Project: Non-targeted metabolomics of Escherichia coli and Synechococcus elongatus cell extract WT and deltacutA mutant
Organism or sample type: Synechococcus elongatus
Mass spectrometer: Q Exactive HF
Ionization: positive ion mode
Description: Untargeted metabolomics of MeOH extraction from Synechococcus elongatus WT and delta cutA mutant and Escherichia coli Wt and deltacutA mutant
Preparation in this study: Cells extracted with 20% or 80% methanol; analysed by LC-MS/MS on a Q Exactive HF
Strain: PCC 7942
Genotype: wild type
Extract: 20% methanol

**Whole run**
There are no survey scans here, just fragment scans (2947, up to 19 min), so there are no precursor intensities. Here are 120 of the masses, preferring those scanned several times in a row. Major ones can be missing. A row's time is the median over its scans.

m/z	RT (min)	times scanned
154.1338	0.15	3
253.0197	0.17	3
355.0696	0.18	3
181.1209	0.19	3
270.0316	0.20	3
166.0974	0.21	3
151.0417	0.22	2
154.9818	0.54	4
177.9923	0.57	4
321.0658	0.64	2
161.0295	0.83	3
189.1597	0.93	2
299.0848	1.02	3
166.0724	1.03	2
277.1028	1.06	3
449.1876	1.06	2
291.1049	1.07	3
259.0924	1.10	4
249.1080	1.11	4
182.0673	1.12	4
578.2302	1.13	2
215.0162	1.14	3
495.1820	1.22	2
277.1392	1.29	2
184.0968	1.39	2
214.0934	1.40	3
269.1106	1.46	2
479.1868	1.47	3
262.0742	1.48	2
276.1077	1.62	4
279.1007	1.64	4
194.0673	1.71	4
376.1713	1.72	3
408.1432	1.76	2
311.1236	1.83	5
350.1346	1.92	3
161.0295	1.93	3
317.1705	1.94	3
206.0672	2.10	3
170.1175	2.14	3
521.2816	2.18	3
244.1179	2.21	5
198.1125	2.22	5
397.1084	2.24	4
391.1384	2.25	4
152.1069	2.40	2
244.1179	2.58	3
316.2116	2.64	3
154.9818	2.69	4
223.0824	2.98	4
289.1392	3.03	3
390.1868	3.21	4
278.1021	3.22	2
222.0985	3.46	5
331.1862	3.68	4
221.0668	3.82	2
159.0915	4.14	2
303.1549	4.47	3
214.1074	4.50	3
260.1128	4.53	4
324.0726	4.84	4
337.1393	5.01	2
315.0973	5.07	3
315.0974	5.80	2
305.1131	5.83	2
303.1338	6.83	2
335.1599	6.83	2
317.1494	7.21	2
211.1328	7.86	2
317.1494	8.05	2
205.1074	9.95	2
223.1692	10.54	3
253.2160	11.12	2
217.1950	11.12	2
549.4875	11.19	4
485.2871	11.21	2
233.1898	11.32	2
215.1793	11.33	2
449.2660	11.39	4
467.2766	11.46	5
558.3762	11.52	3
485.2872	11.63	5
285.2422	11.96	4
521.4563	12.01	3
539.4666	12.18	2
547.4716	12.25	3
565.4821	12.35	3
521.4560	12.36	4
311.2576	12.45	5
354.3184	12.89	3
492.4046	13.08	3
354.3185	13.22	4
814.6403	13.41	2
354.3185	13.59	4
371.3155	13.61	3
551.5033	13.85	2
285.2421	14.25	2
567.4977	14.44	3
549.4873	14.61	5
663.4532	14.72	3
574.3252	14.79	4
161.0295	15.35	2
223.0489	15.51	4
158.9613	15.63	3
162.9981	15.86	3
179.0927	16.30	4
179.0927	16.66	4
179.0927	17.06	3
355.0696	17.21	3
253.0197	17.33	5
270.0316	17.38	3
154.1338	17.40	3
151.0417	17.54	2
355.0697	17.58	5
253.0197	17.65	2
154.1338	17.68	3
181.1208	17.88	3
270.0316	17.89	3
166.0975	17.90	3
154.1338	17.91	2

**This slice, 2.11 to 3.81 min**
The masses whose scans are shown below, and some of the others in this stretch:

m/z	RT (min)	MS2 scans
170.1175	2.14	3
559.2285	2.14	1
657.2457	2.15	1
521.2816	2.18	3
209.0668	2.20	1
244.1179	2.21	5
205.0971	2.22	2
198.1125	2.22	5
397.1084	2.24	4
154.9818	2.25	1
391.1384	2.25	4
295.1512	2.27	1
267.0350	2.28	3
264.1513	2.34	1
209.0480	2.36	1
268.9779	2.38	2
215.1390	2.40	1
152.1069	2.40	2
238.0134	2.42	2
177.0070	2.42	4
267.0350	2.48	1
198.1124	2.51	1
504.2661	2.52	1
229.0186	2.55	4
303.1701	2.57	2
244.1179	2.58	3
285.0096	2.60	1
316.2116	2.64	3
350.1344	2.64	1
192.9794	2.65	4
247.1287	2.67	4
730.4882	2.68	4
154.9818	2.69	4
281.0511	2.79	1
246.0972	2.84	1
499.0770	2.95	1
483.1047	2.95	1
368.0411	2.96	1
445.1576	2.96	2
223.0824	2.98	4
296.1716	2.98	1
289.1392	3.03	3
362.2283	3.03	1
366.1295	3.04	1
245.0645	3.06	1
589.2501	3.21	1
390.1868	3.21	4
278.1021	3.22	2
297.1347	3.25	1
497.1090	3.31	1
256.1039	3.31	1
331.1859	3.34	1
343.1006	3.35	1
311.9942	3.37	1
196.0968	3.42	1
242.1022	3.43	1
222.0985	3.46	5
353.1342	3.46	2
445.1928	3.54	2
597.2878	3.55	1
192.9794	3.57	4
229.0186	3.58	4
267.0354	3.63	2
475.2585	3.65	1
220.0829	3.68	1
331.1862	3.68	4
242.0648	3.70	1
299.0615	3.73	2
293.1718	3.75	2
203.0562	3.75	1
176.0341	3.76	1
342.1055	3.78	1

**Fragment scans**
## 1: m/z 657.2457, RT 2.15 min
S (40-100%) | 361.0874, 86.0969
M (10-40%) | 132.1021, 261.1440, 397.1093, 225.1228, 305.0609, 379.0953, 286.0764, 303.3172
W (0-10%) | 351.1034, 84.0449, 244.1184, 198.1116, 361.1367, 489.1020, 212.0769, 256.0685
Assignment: Fragments with one fitting formula: 132.1021 C6H14NO2+, 86.0969 C5H12N+, 84.0449 C4H6NO+. Formula: undetermined. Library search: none.

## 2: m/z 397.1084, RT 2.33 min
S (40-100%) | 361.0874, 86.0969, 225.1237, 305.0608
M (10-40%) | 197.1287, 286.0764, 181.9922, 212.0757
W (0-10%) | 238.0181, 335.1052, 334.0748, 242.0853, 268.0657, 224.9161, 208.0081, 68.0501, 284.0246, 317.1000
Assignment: Precursor loses 2 H2O to 361.0874. Fragments with one fitting formula: 86.0969 C5H12N+. Formula: undetermined. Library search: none.

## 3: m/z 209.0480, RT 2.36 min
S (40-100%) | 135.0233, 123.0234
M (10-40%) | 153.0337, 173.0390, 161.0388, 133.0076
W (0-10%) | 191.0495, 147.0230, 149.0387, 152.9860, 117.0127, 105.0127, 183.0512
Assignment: Reads as calcium adduct ion (CaC9H13O3+).

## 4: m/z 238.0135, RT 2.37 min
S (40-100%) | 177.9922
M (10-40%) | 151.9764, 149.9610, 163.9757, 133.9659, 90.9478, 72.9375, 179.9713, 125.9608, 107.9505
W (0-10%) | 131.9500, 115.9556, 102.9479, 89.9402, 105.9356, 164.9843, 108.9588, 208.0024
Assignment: Likely inorganic or metal-containing ion.

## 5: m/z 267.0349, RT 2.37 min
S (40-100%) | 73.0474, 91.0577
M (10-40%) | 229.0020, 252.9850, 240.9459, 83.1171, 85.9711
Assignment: Likely siloxane background ion. This scan alone may not settle the call.

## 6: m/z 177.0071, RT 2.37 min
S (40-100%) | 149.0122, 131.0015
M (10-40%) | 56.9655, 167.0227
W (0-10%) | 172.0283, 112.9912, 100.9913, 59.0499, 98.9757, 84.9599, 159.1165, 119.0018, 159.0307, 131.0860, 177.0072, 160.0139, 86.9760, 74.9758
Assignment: Reads as calcium adduct ion (CaC4H9O5+).

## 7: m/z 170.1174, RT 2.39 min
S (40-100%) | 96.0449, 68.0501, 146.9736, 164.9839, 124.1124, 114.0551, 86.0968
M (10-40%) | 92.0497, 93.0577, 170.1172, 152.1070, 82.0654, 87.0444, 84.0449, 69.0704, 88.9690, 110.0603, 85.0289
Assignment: Ion C9H16NO2+, likely [M+H]+ of C9H15NO2; structure open.
Peak assignments: 170.1172: C9H16NO2+ (precursor); 152.1070: C9H14NO+ (H2O lost); 124.1124: C8H14N+ (CH2O2 lost); 114.0551: C5H8NO2+ (C4H8 lost); 110.0603: C6H8NO+ (C3H8O lost); 96.0449: C5H6NO+ (C4H10O lost); 93.0577: C6H7N+•; 92.0497: C6H6N+; 87.0444: C4H7O2+ (C5H9N lost); 86.0968: C5H12N+ (C4H4O2 lost); 85.0289: C4H5O2+ (C5H11N lost); 84.0449: C4H6NO+ (C5H10O lost); 82.0654: C5H8N+ (C4H8O2 lost); 69.0704: C5H9+; 68.0501: C4H6N+

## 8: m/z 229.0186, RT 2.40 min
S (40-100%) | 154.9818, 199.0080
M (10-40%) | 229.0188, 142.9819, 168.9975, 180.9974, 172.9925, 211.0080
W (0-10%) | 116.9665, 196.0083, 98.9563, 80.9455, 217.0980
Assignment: Precursor loses H2O to 211.0080, CH2O to 199.0080, C2H4O2 to 168.9975. Formula: undetermined. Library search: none.

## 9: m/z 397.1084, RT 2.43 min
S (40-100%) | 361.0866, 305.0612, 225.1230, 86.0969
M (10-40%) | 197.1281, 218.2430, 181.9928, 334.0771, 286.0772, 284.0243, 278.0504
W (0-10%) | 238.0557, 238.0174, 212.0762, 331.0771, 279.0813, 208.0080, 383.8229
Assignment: Precursor loses 2 H2O to 361.0866. Fragments with one fitting formula: 86.0969 C5H12N+. Formula: undetermined. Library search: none.

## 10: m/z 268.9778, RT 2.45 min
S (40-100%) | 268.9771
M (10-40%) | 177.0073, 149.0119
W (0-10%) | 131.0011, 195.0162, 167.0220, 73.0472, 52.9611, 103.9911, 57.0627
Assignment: Likely siloxane background ion. This scan alone may not settle the call.

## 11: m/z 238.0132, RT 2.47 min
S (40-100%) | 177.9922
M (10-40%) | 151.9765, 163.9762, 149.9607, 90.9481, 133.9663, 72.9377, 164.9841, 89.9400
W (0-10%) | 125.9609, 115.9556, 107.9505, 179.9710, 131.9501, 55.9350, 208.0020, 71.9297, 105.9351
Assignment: Likely inorganic or metal-containing ion.

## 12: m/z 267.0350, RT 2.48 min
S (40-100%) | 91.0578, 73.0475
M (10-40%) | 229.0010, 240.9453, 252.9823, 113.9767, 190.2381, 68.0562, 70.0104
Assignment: Likely metal adduct ion. This scan alone may not settle the call.

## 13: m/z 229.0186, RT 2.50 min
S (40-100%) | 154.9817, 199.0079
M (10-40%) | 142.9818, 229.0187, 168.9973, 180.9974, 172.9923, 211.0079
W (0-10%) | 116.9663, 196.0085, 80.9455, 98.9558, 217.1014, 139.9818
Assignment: Precursor loses H2O to 211.0079, CH2O to 199.0079, C2H4O2 to 168.9973. Formula: undetermined. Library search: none.

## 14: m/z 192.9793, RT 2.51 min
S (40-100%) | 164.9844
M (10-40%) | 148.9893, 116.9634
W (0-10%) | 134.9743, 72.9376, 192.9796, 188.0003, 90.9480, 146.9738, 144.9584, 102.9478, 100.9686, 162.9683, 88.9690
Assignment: Likely inorganic or metal-containing ion.

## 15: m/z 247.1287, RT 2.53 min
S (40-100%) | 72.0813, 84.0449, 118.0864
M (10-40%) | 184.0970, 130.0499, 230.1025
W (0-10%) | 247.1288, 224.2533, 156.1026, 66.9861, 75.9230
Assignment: [M+H]+ of C10H18N2O5, probably gamma-glutamylvaline, CC(C)C(NC(=O)CCC(N)C(=O)O)C(=O)O. Class: Carboxylic acids and derivatives.
Candidates for C10H18N2O5 [M+H]+, with the chance of each: gamma-glutamylvaline, CC(C)C(NC(=O)CCC(N)C(=O)O)C(=O)O, p=0.71; 2-amino-5-[[(1S)-1-carboxybutyl]amino]-5-oxopentanoic acid, CCCC(NC(=O)CCC(N)C(=O)O)C(=O)O, p=0.04; other, p=0.25
Peak assignments: 247.1288: C10H19N2O5+ (precursor); 230.1025: C10H16NO5+ (NH3 lost); 184.0970: C9H14NO3+ (CH5NO2 lost); 130.0499: C5H8NO3+ (piece *C(=O)CCC(N)C(=O)O); 118.0864: C5H12NO2+ (piece *NC(C(=O)O)C(C)C); 84.0449: C4H6NO+; 72.0813: C4H10N+ valine immonium

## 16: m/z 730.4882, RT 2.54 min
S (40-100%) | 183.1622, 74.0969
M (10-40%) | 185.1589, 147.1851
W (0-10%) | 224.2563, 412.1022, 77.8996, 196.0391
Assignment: Fragments with one fitting formula: 74.0969 C4H12N+. Candidate ion formulas, none certain: C42H68NO9+ 0.43. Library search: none.

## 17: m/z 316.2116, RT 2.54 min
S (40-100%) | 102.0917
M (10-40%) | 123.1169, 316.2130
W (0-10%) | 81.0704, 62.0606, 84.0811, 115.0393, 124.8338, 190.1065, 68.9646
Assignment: Ion C16H30NO5+, likely [M+H]+ of C16H29NO5; structure open. Class: Fatty Acyls.
Candidates for C16H29NO5 [M+H]+, with the chance of each: COC(=O)CCC(=O)OCCN1C(C)(C)CC(O)CC1(C)C, p=0.11; CC1(C)CC(OC(=O)CCCC(=O)O)CC(C)(C)N1CCO (in silico), p=0.03; COC(=O)CCC(=O)OC1CC(C)(C)N(CCO)C(C)(C)C1 (in silico), p=0.03; other, p=0.83
Peak assignments: 316.2130: C16H30NO5+ (precursor); 123.1169: C9H15+; 102.0917: C5H12NO+; 84.0811: C5H10N+; 81.0704: C6H9+; 62.0606: C2H8NO+

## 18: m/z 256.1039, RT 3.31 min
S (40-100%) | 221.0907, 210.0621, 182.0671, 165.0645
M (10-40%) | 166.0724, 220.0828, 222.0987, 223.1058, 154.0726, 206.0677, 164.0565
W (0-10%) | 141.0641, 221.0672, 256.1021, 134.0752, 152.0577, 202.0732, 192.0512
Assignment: Ion C9H14N5O4+, likely [M+H]+ of C9H13N5O4; structure open.
Peak assignments: 256.1021: C9H14N5O4+ (precursor); 221.0907: C9H11N5O2+•; 221.0672: C9H9N4O3+ (H2O + NH3 lost); 220.0828: C9H10N5O2+ (2 H2O lost); 210.0621: C7H8N5O3+ (C2H6O lost); 206.0677: C8H8N5O2+; 202.0732: C9H8N5O+ (3 H2O lost); 192.0512: C7H6N5O2+; 182.0671: C6H8N5O2+ (C3H6O2 lost); 166.0724: C6H8N5O+ (C3H6O3 lost); 165.0645: C6H7N5O+•; 164.0565: C6H6N5O+ (C3H8O3 lost); 154.0726: C5H8N5O+; 152.0577: C5H6N5O+

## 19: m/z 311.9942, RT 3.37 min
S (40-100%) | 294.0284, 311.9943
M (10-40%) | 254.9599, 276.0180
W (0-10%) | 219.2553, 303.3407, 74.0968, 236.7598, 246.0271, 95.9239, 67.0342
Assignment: Precursor loses HCl to 276.0180. Fragments with one fitting formula: 74.0968 C4H12N+. Formula: undetermined. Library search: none.

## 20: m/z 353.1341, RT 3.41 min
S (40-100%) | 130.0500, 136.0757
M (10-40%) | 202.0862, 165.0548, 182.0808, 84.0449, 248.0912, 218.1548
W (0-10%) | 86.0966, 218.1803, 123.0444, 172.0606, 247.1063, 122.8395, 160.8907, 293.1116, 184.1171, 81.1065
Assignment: Ion C16H21N2O7+, likely [M+H]+ of C16H20N2O7; structure open. Class: Carboxylic acids and derivatives.
Candidates for C16H20N2O7 [M+H]+, with the chance of each: CC(=O)NC(CCC(=O)NC(Cc1ccc(O)cc1)C(=O)O)C(=O)O (in silico), p=0.21; other, p=0.79
Peak assignments: 248.0912: C13H14NO4+; 218.1548: C14H20NO+; 202.0862: C12H12NO2+; 182.0808: C9H12NO3+; 172.0606: C7H10NO4+; 165.0548: C9H9O3+; 136.0757: C8H10NO+; 130.0500: C5H8NO3+; 123.0444: C7H7O2+; 86.0966: C5H12N+; 84.0449: C4H6NO+

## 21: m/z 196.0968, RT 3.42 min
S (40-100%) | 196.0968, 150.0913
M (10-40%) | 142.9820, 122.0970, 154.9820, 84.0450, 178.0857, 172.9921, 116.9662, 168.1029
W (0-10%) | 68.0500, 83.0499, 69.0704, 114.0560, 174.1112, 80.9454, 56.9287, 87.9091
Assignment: The ion is C10H14NO3+.
Peak assignments: 196.0968: C10H14NO3+ (precursor); 178.0857: C10H12NO2+ (H2O lost); 168.1029: C9H14NO2+ (CO lost); 150.0913: C9H12NO+ (CH2O2 lost); 122.0970: C8H12N+ (C2H2O3 lost); 114.0560: C5H8NO2+ (C5H6O lost); 84.0450: C4H6NO+; 83.0499: C5H7O+; 69.0704: C5H9+; 68.0500: C4H6N+

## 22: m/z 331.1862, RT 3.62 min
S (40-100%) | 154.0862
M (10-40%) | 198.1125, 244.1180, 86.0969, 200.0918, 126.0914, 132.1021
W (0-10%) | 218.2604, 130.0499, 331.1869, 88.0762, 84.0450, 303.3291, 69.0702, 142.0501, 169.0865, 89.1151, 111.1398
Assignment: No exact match. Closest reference: gamma-Glutamylleucine, CC(C)CC(N=C(O)CCC(N)C(=O)O)C(=O)O ([M+H]+ 261.1445), shifted by +70.0419 (+C4H6O). Formula C15H26N2O6, [M+H]+. Treat the relationship as a lead only.
Peak assignments: 331.1869: C15H27N2O6+ (precursor); 244.1180: C11H18NO5+ (C4H9NO lost); 200.0918: C9H14NO4+; 198.1125: C10H16NO3+; 169.0865: C9H13O3+; 154.0862: C8H12NO2+; 142.0501: C6H8NO3+; 132.1021: C6H14NO2+; 130.0499: C5H8NO3+; 126.0914: C7H12NO+; 86.0969: C5H12N+; 84.0450: C4H6NO+

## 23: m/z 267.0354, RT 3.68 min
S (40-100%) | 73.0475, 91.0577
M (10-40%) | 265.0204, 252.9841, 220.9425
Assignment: Likely siloxane background ion. This scan alone may not settle the call.

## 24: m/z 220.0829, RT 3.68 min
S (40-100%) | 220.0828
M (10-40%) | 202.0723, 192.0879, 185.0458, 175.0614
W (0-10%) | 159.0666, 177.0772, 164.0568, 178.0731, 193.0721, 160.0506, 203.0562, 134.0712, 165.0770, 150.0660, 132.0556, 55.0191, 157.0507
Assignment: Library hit: [nH]1c(N)nc(=O)c2nc(C(=O)CC)cnc12; C9H9N5O2; [M+H]+. No standard was run, so an isomer is possible.
Peak assignments: 220.0828: C9H10N5O2+ (precursor); 203.0562: C9H7N4O2+ (NH3 lost); 202.0723: C9H8N5O+ (H2O lost); 193.0721: C8H9N4O2+ (HCN lost); 192.0879: C8H10N5O+ (CO lost); 185.0458: C9H5N4O+ (H2O + NH3 lost); 178.0731: C7H8N5O+ (C2H2O lost); 177.0772: C8H9N4O+ (HNCO lost); 175.0614: C8H7N4O+ (CH3NO lost); 165.0770: C7H9N4O+ (C2HNO lost); 164.0568: C6H6N5O+ (piece *c1cnc2[nH]c(N)nc(=O)c2n1); 160.0506: C8H6N3O+ (CH4N2O lost); 159.0666: C8H7N4+ (CH3NO2 lost); 157.0507: C8H5N4+ (CH5NO2 lost); 150.0660: C7H8N3O+ (C2H2N2O lost); 134.0712: C7H8N3+ (C2H2N2O2 lost); 132.0556: C7H6N3+ (C2H4N2O2 lost)

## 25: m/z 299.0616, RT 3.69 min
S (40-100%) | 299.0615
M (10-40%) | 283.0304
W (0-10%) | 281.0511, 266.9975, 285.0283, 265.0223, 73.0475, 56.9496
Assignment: Likely metal adduct ion.

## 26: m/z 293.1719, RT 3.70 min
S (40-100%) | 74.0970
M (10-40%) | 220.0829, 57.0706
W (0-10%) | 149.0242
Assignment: Fragments with one fitting formula: 74.0970 C4H12N+. Formula: undetermined. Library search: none.

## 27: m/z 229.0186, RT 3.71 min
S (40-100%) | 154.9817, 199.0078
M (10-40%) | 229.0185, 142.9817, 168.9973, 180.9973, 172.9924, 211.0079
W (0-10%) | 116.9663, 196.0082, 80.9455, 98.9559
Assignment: Precursor loses H2O to 211.0079, CH2O to 199.0078, C2H4O2 to 168.9973. Formula: undetermined. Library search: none.

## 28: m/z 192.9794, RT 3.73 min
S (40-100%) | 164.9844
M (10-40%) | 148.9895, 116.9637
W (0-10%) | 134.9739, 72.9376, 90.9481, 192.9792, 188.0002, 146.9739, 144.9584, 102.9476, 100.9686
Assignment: Likely inorganic or metal-containing ion.

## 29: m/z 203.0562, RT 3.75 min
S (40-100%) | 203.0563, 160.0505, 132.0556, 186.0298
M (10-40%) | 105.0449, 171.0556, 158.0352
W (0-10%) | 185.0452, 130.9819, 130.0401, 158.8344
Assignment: Comes out with scan 24, and the two masses fit one molecule, C9H9N5O2, as [M+H]+ there and [M+H-NH3]+ here. The ion is then C9H7N4O2+.
Peak assignments: 203.0563: C9H7N4O2+ (precursor); 185.0452: C9H5N4O+ (H2O lost); 160.0505: C8H6N3O+ (HNCO lost); 132.0556: C7H6N3+ (C2HNO2 lost); 130.0401: C7H4N3+ (C2H3NO2 lost); 105.0449: C6H5N2+ (C3H2N2O2 lost)

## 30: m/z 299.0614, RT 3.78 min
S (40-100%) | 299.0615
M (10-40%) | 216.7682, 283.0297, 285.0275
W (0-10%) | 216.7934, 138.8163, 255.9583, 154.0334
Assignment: Likely metal adduct ion. This scan alone may not settle the call.

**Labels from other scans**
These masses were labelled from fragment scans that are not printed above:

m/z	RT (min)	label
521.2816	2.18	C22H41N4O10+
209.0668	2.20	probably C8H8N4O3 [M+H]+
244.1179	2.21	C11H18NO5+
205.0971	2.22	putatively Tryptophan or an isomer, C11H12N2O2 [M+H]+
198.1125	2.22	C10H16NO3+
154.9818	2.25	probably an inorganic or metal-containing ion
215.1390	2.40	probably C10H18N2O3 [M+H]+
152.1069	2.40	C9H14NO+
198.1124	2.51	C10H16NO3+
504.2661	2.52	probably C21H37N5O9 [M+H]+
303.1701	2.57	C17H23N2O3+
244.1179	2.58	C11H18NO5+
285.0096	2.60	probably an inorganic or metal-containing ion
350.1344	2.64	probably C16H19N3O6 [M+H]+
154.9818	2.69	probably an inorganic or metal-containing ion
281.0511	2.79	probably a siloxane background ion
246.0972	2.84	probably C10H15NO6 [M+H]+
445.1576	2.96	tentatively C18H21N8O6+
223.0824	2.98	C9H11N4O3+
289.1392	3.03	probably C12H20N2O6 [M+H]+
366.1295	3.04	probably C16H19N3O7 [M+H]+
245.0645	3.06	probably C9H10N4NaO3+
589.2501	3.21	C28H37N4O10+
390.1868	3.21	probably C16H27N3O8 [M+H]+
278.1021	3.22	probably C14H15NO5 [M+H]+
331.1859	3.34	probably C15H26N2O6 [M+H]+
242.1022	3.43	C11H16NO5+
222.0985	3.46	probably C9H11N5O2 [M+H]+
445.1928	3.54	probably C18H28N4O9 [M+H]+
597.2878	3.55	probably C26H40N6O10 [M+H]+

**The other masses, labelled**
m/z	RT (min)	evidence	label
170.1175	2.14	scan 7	probably C9H15NO2 [M+H]+
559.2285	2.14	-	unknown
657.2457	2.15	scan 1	unknown
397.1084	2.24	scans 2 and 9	unknown
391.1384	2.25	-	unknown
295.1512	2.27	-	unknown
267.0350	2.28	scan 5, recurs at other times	probably a siloxane background ion (perhaps background, or a peak's tail)
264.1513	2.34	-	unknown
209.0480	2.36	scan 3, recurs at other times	probably a calcium adduct ion (perhaps background, or a peak's tail)
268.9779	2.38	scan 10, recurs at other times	probably a siloxane background ion (perhaps background, or a peak's tail)
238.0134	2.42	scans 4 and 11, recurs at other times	probably an inorganic or metal-containing ion (perhaps background, or a peak's tail)
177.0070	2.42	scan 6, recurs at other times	probably a calcium adduct ion (perhaps background, or a peak's tail)
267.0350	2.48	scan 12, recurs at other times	probably a metal adduct ion (perhaps background, or a peak's tail)
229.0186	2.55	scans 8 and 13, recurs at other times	unknown (perhaps background, or a peak's tail)
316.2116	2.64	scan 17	probably C16H29NO5 [M+H]+
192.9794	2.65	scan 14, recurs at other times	probably an inorganic or metal-containing ion (perhaps background, or a peak's tail)
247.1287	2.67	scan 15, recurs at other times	likely gamma-glutamylvaline, C10H18N2O5 [M+H]+ (perhaps background, or a peak's tail)
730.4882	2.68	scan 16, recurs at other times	unknown (perhaps background, or a peak's tail)
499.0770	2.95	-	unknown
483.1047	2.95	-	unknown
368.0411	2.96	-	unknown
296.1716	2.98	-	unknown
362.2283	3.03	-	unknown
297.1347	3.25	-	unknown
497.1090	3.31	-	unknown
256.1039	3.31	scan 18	probably C9H13N5O4 [M+H]+
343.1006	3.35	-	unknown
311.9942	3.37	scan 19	unknown
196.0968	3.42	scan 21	C10H14NO3+
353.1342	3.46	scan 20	probably C16H20N2O7 [M+H]+
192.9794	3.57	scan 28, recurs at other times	probably an inorganic or metal-containing ion (perhaps background, or a peak's tail)
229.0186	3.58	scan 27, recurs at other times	unknown (perhaps background, or a peak's tail)
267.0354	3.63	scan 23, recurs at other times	probably a siloxane background ion (perhaps background, or a peak's tail)
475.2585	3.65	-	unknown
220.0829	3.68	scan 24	putatively CCC(=O)c1cnc2[nH]c(N)nc(=O)c2n1, C9H9N5O2 [M+H]+
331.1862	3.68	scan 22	probably C15H26N2O6 [M+H]+
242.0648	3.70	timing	probably [M+Na]+ of the molecule that gives 220.0829 (putatively CCC(=O)c1cnc2[nH]c(N)nc(=O)c2n1)
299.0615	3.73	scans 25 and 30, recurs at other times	probably a metal adduct ion (perhaps background, or a peak's tail)
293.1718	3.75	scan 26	unknown
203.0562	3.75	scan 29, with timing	probably [M+H-NH3]+ of the molecule that gives 220.0829 (putatively CCC(=O)c1cnc2[nH]c(N)nc(=O)c2n1)
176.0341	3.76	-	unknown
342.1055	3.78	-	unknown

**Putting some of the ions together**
- At 3.68 min, 3 masses probably come from one molecule, putatively CCC(=O)c1cnc2[nH]c(N)nc(=O)c2n1 (C9H9N5O2): 220.0829 [M+H]+, 242.0648 [M+Na]+ and 203.0562 [M+H-NH3]+.